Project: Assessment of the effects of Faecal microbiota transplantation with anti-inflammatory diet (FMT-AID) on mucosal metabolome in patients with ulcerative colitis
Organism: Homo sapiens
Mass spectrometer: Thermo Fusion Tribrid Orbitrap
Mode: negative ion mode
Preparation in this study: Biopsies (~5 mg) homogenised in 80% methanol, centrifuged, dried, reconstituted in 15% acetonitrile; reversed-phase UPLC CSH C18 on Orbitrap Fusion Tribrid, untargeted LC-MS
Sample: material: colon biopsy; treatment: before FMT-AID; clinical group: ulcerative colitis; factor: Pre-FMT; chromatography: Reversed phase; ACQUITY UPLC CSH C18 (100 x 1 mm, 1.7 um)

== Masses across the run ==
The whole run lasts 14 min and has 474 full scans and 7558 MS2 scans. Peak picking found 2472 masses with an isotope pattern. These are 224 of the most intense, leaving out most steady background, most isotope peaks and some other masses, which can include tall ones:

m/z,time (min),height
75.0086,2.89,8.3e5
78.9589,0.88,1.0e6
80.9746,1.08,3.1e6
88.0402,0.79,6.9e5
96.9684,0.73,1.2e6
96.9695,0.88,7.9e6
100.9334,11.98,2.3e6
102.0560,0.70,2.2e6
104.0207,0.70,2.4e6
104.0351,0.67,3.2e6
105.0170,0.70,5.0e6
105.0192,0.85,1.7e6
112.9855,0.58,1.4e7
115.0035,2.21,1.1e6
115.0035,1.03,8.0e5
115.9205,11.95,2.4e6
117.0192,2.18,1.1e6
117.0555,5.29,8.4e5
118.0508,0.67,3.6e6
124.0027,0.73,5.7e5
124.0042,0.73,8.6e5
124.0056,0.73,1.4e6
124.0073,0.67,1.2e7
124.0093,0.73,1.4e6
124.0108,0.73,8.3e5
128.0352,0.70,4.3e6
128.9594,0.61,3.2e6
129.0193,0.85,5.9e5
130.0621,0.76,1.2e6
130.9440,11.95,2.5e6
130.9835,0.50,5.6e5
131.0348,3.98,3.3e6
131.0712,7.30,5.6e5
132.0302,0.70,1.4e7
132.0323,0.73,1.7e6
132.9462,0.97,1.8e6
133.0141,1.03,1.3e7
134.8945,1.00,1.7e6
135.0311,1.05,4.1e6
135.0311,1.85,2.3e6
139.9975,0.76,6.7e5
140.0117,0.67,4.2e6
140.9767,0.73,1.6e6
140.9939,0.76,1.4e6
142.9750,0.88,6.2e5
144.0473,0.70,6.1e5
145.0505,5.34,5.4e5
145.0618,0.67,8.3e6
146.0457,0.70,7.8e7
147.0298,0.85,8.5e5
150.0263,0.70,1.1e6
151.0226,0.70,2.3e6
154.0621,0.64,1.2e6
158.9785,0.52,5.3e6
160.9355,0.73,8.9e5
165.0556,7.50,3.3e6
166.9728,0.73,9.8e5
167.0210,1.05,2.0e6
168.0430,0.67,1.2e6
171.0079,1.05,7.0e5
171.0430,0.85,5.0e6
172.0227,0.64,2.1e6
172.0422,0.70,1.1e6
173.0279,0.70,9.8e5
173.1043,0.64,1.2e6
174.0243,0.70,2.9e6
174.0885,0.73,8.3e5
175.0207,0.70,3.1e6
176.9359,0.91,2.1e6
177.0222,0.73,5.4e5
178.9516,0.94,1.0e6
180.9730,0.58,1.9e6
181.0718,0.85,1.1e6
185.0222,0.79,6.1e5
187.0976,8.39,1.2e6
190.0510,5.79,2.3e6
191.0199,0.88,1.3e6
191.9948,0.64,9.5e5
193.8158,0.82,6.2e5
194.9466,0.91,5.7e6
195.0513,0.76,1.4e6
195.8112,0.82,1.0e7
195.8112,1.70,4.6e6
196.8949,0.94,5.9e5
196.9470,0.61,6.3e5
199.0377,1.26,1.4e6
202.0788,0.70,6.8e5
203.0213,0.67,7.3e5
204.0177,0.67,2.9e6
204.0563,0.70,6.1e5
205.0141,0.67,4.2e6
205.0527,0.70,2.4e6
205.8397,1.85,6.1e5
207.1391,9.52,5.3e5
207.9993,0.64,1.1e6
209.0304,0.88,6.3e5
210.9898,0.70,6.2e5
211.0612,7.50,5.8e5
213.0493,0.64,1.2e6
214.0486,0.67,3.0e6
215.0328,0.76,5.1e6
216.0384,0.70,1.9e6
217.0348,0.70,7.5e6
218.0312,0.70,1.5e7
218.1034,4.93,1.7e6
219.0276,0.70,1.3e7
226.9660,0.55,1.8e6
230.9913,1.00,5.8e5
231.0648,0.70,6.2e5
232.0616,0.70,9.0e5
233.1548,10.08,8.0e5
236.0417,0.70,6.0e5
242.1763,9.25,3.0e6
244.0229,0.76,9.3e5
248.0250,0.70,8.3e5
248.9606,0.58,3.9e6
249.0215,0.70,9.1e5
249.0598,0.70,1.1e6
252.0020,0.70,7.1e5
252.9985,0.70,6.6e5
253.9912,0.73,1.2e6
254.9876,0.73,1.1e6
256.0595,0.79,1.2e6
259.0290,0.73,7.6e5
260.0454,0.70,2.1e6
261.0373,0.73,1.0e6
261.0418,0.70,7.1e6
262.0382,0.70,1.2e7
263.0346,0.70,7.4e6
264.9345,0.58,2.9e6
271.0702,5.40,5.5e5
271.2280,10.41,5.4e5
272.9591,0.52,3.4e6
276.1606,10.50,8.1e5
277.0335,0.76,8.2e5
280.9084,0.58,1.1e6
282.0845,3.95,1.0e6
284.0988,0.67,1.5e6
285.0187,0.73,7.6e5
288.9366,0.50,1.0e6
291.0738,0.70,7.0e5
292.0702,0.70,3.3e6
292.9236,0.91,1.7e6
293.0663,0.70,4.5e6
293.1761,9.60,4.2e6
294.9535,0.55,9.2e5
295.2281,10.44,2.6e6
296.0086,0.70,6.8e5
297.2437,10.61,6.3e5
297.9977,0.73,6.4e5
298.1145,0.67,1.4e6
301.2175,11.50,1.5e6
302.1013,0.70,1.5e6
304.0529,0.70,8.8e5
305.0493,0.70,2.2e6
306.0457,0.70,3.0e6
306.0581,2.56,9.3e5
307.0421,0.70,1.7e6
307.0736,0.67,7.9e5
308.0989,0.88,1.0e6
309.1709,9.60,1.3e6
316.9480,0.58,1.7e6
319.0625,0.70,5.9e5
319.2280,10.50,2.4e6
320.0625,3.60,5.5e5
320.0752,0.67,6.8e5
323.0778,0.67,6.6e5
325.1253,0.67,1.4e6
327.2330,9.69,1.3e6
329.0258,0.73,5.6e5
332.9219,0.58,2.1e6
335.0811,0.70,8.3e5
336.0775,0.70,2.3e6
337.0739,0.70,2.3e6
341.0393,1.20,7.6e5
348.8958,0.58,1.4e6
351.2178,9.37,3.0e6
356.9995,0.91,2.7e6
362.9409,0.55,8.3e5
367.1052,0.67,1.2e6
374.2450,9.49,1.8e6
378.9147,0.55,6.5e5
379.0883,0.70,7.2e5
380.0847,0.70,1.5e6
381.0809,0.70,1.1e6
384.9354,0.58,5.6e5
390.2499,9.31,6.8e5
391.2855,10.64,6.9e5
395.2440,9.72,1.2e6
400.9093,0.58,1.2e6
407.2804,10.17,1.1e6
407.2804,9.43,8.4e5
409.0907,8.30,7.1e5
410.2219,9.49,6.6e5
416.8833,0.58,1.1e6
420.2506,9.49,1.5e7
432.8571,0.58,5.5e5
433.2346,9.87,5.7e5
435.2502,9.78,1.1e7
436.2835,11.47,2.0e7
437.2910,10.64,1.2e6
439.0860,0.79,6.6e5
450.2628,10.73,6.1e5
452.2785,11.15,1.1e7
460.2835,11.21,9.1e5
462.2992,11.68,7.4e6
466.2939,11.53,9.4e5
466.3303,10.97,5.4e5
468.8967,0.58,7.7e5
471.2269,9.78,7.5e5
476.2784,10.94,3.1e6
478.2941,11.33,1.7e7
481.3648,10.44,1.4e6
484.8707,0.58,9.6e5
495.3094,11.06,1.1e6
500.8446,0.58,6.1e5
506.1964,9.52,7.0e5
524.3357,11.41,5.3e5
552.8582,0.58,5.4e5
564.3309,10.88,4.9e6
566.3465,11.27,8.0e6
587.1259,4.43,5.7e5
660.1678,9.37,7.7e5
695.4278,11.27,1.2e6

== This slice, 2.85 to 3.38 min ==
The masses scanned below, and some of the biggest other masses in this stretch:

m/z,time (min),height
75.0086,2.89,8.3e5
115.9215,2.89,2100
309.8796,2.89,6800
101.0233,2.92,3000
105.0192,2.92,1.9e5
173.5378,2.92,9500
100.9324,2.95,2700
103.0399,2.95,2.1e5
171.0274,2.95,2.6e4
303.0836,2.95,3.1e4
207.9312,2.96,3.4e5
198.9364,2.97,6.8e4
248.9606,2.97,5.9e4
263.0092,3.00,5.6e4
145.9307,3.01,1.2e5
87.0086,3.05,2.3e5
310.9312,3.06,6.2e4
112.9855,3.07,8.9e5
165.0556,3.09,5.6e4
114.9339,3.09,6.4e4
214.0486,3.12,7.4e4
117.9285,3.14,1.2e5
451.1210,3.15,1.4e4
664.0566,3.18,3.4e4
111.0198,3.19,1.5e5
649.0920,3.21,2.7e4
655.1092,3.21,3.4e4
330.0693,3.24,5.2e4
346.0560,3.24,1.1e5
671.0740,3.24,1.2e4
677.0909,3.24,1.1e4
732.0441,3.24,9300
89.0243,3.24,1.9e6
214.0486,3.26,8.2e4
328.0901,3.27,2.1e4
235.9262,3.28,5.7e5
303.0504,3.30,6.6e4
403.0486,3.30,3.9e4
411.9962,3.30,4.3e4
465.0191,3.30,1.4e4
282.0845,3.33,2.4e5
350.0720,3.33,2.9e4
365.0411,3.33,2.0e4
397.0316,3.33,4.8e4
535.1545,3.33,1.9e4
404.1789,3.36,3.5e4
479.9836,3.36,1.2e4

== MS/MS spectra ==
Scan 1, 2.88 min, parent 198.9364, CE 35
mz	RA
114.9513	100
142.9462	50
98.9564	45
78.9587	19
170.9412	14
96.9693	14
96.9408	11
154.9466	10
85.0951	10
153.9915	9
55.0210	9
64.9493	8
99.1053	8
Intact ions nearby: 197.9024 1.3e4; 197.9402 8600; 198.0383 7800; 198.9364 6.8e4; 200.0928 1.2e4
Likely inorganic or metal-containing ion.

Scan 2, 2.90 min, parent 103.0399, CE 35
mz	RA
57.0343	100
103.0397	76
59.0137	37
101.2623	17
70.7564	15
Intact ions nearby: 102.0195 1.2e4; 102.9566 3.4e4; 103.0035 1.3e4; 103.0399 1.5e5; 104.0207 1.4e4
Precursor loses CH2O2 to 57.0343. The ion is C4H7O3-.

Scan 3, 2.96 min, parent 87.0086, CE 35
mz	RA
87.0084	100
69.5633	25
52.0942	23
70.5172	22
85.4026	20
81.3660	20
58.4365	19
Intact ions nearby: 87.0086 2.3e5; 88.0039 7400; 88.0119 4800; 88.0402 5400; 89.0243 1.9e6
The ion is C3H3O3-. May be an in-source fragment. Some main peaks are unassigned, so the spectrum may be mixed.

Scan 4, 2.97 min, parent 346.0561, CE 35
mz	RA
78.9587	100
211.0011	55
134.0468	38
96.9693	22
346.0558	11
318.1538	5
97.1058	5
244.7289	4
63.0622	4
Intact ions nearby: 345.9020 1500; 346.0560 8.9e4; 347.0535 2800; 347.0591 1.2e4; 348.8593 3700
Peaks explained: 211.0011 C5H8O7P-, 134.0468 C5H4N5-, 96.9693 H2O4P-, 78.9587 O3P-. The ion is C10H13N5O7P-. Likely class: Purine nucleotides.

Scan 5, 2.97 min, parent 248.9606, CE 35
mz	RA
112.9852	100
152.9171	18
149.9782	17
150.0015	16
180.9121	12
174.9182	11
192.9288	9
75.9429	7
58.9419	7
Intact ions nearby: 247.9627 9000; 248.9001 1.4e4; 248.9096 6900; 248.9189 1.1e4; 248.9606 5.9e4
Likely inorganic or metal-containing ion.

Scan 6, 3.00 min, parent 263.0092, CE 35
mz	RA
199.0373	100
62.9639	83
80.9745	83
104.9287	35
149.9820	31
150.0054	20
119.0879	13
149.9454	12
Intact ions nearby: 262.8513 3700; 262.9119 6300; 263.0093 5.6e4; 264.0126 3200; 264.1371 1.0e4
Tentative formulas, best first: C5H13O8P2-, score 0.78. Top candidate: [M-H]- of C5H14O8P2. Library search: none.

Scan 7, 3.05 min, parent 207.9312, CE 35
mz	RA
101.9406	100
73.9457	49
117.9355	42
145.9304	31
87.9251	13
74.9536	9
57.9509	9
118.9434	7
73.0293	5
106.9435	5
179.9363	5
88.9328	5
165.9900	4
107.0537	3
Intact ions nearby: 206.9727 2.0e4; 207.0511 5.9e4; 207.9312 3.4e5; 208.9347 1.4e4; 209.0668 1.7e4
Likely inorganic or metal-containing ion.

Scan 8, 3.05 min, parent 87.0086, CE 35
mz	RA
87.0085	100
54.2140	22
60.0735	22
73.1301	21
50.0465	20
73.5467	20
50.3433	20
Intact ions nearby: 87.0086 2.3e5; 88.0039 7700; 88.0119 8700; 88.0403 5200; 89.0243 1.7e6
Ion formula probably C3H3O3-. Another ion of the same compound would help confirm this. Some main peaks are unassigned, so the spectrum may be mixed.

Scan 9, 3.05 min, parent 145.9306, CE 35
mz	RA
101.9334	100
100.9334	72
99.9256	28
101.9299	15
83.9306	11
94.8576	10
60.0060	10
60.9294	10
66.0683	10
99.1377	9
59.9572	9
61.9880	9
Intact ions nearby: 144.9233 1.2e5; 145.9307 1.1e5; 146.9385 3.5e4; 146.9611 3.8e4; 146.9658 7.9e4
Likely inorganic or metal-containing ion.

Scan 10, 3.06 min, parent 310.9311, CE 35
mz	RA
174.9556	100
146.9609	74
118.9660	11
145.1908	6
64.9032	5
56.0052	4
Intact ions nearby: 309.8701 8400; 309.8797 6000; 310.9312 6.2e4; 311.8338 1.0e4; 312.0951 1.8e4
Likely inorganic or metal-containing ion.

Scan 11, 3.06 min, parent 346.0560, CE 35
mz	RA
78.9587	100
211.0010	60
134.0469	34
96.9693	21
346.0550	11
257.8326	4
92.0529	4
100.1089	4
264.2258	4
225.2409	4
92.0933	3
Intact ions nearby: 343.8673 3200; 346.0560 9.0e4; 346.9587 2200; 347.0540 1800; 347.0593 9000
The ion is C10H13N5O7P-. Likely class: Purine nucleotides.

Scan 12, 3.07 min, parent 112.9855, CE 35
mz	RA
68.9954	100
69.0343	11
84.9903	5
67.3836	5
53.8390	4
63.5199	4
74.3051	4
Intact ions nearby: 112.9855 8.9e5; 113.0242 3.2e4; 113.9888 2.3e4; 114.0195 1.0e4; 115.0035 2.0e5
Precursor loses CO2 to 68.9954. Fragment formulas: 84.9903 CF3O-, 68.9954 CF3-. Likely Trifluoroacetic acid, O=C(O)C(F)(F)F (C2HF3O2, [M-H]-). Likely class: Carboxylic acids and derivatives.
Chance of each structure for C2HF3O2 [M-H]-: Trifluoroacetic acid, O=C(O)C(F)(F)F, p=0.81 | something else, p=0.19

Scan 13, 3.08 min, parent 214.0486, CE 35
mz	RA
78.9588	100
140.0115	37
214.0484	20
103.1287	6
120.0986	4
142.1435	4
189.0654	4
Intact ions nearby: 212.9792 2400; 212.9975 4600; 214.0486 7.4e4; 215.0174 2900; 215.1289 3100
The ion is C5H13NO6P-.

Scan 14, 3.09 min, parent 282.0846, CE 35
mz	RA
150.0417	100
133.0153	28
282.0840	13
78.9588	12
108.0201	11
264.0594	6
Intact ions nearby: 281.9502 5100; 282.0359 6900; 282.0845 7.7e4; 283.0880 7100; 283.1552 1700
Ion C10H12N5O5-, likely [M-H]- of C10H13N5O5; structure open.

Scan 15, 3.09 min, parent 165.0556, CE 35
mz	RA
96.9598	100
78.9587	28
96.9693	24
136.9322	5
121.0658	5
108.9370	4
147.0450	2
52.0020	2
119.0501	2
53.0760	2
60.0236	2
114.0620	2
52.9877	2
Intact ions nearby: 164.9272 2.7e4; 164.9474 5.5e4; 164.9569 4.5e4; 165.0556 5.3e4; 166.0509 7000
The ion is C9H9O3-. Some main peaks are unassigned, so the spectrum may be mixed. The spectrum may be mixed.

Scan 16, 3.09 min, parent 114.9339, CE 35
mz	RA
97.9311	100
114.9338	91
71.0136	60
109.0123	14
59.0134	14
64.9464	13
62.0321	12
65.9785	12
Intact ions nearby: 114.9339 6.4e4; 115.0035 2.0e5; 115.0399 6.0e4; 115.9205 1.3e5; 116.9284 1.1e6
Formula: undetermined. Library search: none. The spectrum may be mixed.

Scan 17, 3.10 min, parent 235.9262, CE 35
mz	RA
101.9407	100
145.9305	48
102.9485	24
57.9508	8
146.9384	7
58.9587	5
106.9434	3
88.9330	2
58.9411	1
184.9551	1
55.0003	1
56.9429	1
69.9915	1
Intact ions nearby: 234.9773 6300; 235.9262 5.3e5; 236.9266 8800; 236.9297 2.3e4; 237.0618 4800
Likely inorganic or metal-containing ion.

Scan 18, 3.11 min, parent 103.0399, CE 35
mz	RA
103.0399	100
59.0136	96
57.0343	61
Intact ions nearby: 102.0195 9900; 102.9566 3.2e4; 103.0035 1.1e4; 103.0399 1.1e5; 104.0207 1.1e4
The ion is C4H7O3-.

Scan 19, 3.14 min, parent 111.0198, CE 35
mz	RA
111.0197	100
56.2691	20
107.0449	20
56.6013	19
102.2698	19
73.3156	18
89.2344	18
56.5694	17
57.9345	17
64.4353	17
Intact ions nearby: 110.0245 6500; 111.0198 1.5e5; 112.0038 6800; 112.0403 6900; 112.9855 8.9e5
Ion formula probably C4H3N2O2-. A better scan would help confirm this. Some main peaks are unassigned, so the spectrum may be mixed.

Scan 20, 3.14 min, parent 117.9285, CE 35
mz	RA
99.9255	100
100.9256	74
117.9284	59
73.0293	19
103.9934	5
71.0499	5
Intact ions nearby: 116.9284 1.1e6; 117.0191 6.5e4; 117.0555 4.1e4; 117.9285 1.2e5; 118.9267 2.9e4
Likely inorganic or metal-containing ion.

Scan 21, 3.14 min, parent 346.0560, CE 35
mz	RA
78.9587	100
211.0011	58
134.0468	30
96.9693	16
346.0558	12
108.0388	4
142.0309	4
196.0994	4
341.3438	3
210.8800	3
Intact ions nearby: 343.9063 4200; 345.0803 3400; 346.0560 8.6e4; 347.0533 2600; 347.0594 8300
Assigned ions: 211.0011 C5H8O7P-, 134.0468 C5H4N5-, 96.9693 H2O4P-, 78.9587 O3P-. The ion is C10H13N5O7P-. Likely class: Purine nucleotides.

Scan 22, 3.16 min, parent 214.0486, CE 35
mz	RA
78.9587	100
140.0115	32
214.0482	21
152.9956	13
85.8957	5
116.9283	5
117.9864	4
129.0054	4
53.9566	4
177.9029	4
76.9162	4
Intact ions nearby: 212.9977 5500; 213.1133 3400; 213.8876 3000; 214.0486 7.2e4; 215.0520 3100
Assigned ions: 140.0115 C2H7NO4P-, 78.9587 O3P-. The ion is C5H13NO6P-. Likely class: Glycerophospholipids.

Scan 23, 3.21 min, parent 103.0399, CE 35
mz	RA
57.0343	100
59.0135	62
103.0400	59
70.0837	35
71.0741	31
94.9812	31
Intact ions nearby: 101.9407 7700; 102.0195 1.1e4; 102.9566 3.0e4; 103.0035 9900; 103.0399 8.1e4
The ion is C4H7O3-.

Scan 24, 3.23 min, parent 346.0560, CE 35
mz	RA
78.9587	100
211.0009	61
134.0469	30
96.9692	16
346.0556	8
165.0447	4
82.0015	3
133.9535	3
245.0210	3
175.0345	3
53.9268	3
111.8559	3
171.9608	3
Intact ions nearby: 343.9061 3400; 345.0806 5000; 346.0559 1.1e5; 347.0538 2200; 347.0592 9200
The ion is C10H13N5O7P-. Likely class: Purine nucleotides.

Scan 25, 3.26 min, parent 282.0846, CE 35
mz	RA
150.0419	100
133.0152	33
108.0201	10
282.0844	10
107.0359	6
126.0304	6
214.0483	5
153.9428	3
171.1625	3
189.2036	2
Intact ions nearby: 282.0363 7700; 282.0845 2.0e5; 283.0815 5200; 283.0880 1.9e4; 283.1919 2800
[M-H]- of Guanosine (C10H13N5O5); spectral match. N=c1nc(O)c2ncn(C3OC(CO)C(O)C3O)c2[nH]1. Compound class: Purine nucleosides.

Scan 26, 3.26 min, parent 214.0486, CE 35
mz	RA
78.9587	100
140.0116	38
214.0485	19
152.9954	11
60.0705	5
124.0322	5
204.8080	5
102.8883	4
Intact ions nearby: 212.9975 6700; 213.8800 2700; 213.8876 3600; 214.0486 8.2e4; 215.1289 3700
Peaks explained: 152.9954 C3H6O5P-, 140.0116 C2H7NO4P-, 78.9587 O3P-. The ion is C5H13NO6P-. Likely class: Glycerophospholipids.

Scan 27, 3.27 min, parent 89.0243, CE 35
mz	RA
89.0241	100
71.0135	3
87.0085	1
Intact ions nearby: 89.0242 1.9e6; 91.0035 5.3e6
Ion C3H5O3-, likely [M-H]- of C3H6O3; structure open.
Chance of each structure for C3H6O3 [M-H]-: Lactic acid, CC(O)C(=O)O, p=0.49 | Dihydroxyacetone, O=C(CO)CO, p=0.08 | something else, p=0.43

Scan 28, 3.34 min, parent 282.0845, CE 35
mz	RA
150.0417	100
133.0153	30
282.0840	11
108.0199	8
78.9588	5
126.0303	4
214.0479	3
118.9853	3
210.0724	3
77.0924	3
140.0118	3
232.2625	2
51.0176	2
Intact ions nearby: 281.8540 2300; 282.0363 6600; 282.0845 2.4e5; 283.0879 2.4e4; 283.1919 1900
Precursor loses C5H8O4 to 150.0417. Assigned product ions: 150.0417 C5H4N5O-, 108.0199 C4H2N3O-. Likely Guanosine, Nc1nc2c(ncn2C2OC(CO)C(O)C2O)c(=O)[nH]1 (C10H13N5O5, [M-H]-). Likely class: Purine nucleosides.
Chance of each structure for C10H13N5O5 [M-H]-: Guanosine, Nc1nc2c(ncn2C2OC(CO)C(O)C2O)c(=O)[nH]1, p=0.81 | something else, p=0.19

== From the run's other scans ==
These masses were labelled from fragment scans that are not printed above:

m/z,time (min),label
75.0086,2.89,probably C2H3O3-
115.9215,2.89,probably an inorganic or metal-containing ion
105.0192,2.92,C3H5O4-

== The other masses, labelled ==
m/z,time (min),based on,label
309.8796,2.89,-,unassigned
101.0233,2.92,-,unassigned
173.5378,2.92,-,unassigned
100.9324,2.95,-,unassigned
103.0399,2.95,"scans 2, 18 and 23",C4H7O3-
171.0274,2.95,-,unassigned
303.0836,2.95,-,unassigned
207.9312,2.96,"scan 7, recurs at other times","probably an inorganic or metal-containing ion (perhaps background, or a peak's tail)"
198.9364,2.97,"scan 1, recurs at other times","probably an inorganic or metal-containing ion (perhaps background, or a peak's tail)"
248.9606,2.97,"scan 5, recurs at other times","probably an inorganic or metal-containing ion (perhaps background, or a peak's tail)"
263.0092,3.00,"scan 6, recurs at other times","unassigned (perhaps background, or a peak's tail)"
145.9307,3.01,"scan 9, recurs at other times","probably an inorganic or metal-containing ion (perhaps background, or a peak's tail)"
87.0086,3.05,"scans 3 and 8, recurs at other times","probably C3H3O3- (the spectrum may be mixed) (perhaps background, or a peak's tail)"
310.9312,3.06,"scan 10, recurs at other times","probably an inorganic or metal-containing ion (perhaps background, or a peak's tail)"
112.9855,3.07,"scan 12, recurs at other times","likely Trifluoroacetic acid, C2HF3O2 [M-H]-, usually a lab contaminant (perhaps background, or a peak's tail)"
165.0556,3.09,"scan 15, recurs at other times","probably C9H9O3- (the spectrum may be mixed) (perhaps background, or a peak's tail)"
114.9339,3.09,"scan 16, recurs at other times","unassigned (perhaps background, or a peak's tail)"
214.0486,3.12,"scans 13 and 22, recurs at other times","C5H13NO6P- (perhaps background, or a peak's tail)"
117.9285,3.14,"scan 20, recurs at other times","probably an inorganic or metal-containing ion (perhaps background, or a peak's tail)"
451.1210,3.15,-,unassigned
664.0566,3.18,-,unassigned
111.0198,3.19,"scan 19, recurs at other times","tentatively C4H3N2O2- (the spectrum may be mixed) (perhaps background, or a peak's tail)"
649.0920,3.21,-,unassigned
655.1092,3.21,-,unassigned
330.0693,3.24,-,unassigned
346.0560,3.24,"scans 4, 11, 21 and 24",C10H13N5O7P-
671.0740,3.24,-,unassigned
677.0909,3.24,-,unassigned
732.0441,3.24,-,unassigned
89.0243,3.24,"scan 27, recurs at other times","probably C3H6O3 [M-H]- (perhaps background, or a peak's tail)"
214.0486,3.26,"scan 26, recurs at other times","C5H13NO6P- (perhaps background, or a peak's tail)"
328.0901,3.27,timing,probably [M+HCOO]- of the molecule that gives 282.0845 (putatively Guanosine)
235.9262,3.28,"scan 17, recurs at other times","probably an inorganic or metal-containing ion (perhaps background, or a peak's tail)"
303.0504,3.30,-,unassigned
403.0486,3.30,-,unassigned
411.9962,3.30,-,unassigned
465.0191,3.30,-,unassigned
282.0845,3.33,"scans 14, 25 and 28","putatively Guanosine, C10H13N5O5 [M-H]-"
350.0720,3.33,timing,probably [M-H+HCOONa]- of the molecule that gives 282.0845 (putatively Guanosine)
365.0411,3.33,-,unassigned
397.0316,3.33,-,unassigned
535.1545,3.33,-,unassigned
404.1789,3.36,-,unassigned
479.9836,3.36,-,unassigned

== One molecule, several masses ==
- At 3.33 min, 3 masses probably come from one molecule, putatively Guanosine (C10H13N5O5): 282.0845 [M-H]-, 328.0901 [M+HCOO]- and 350.0720 [M-H+HCOONa]-.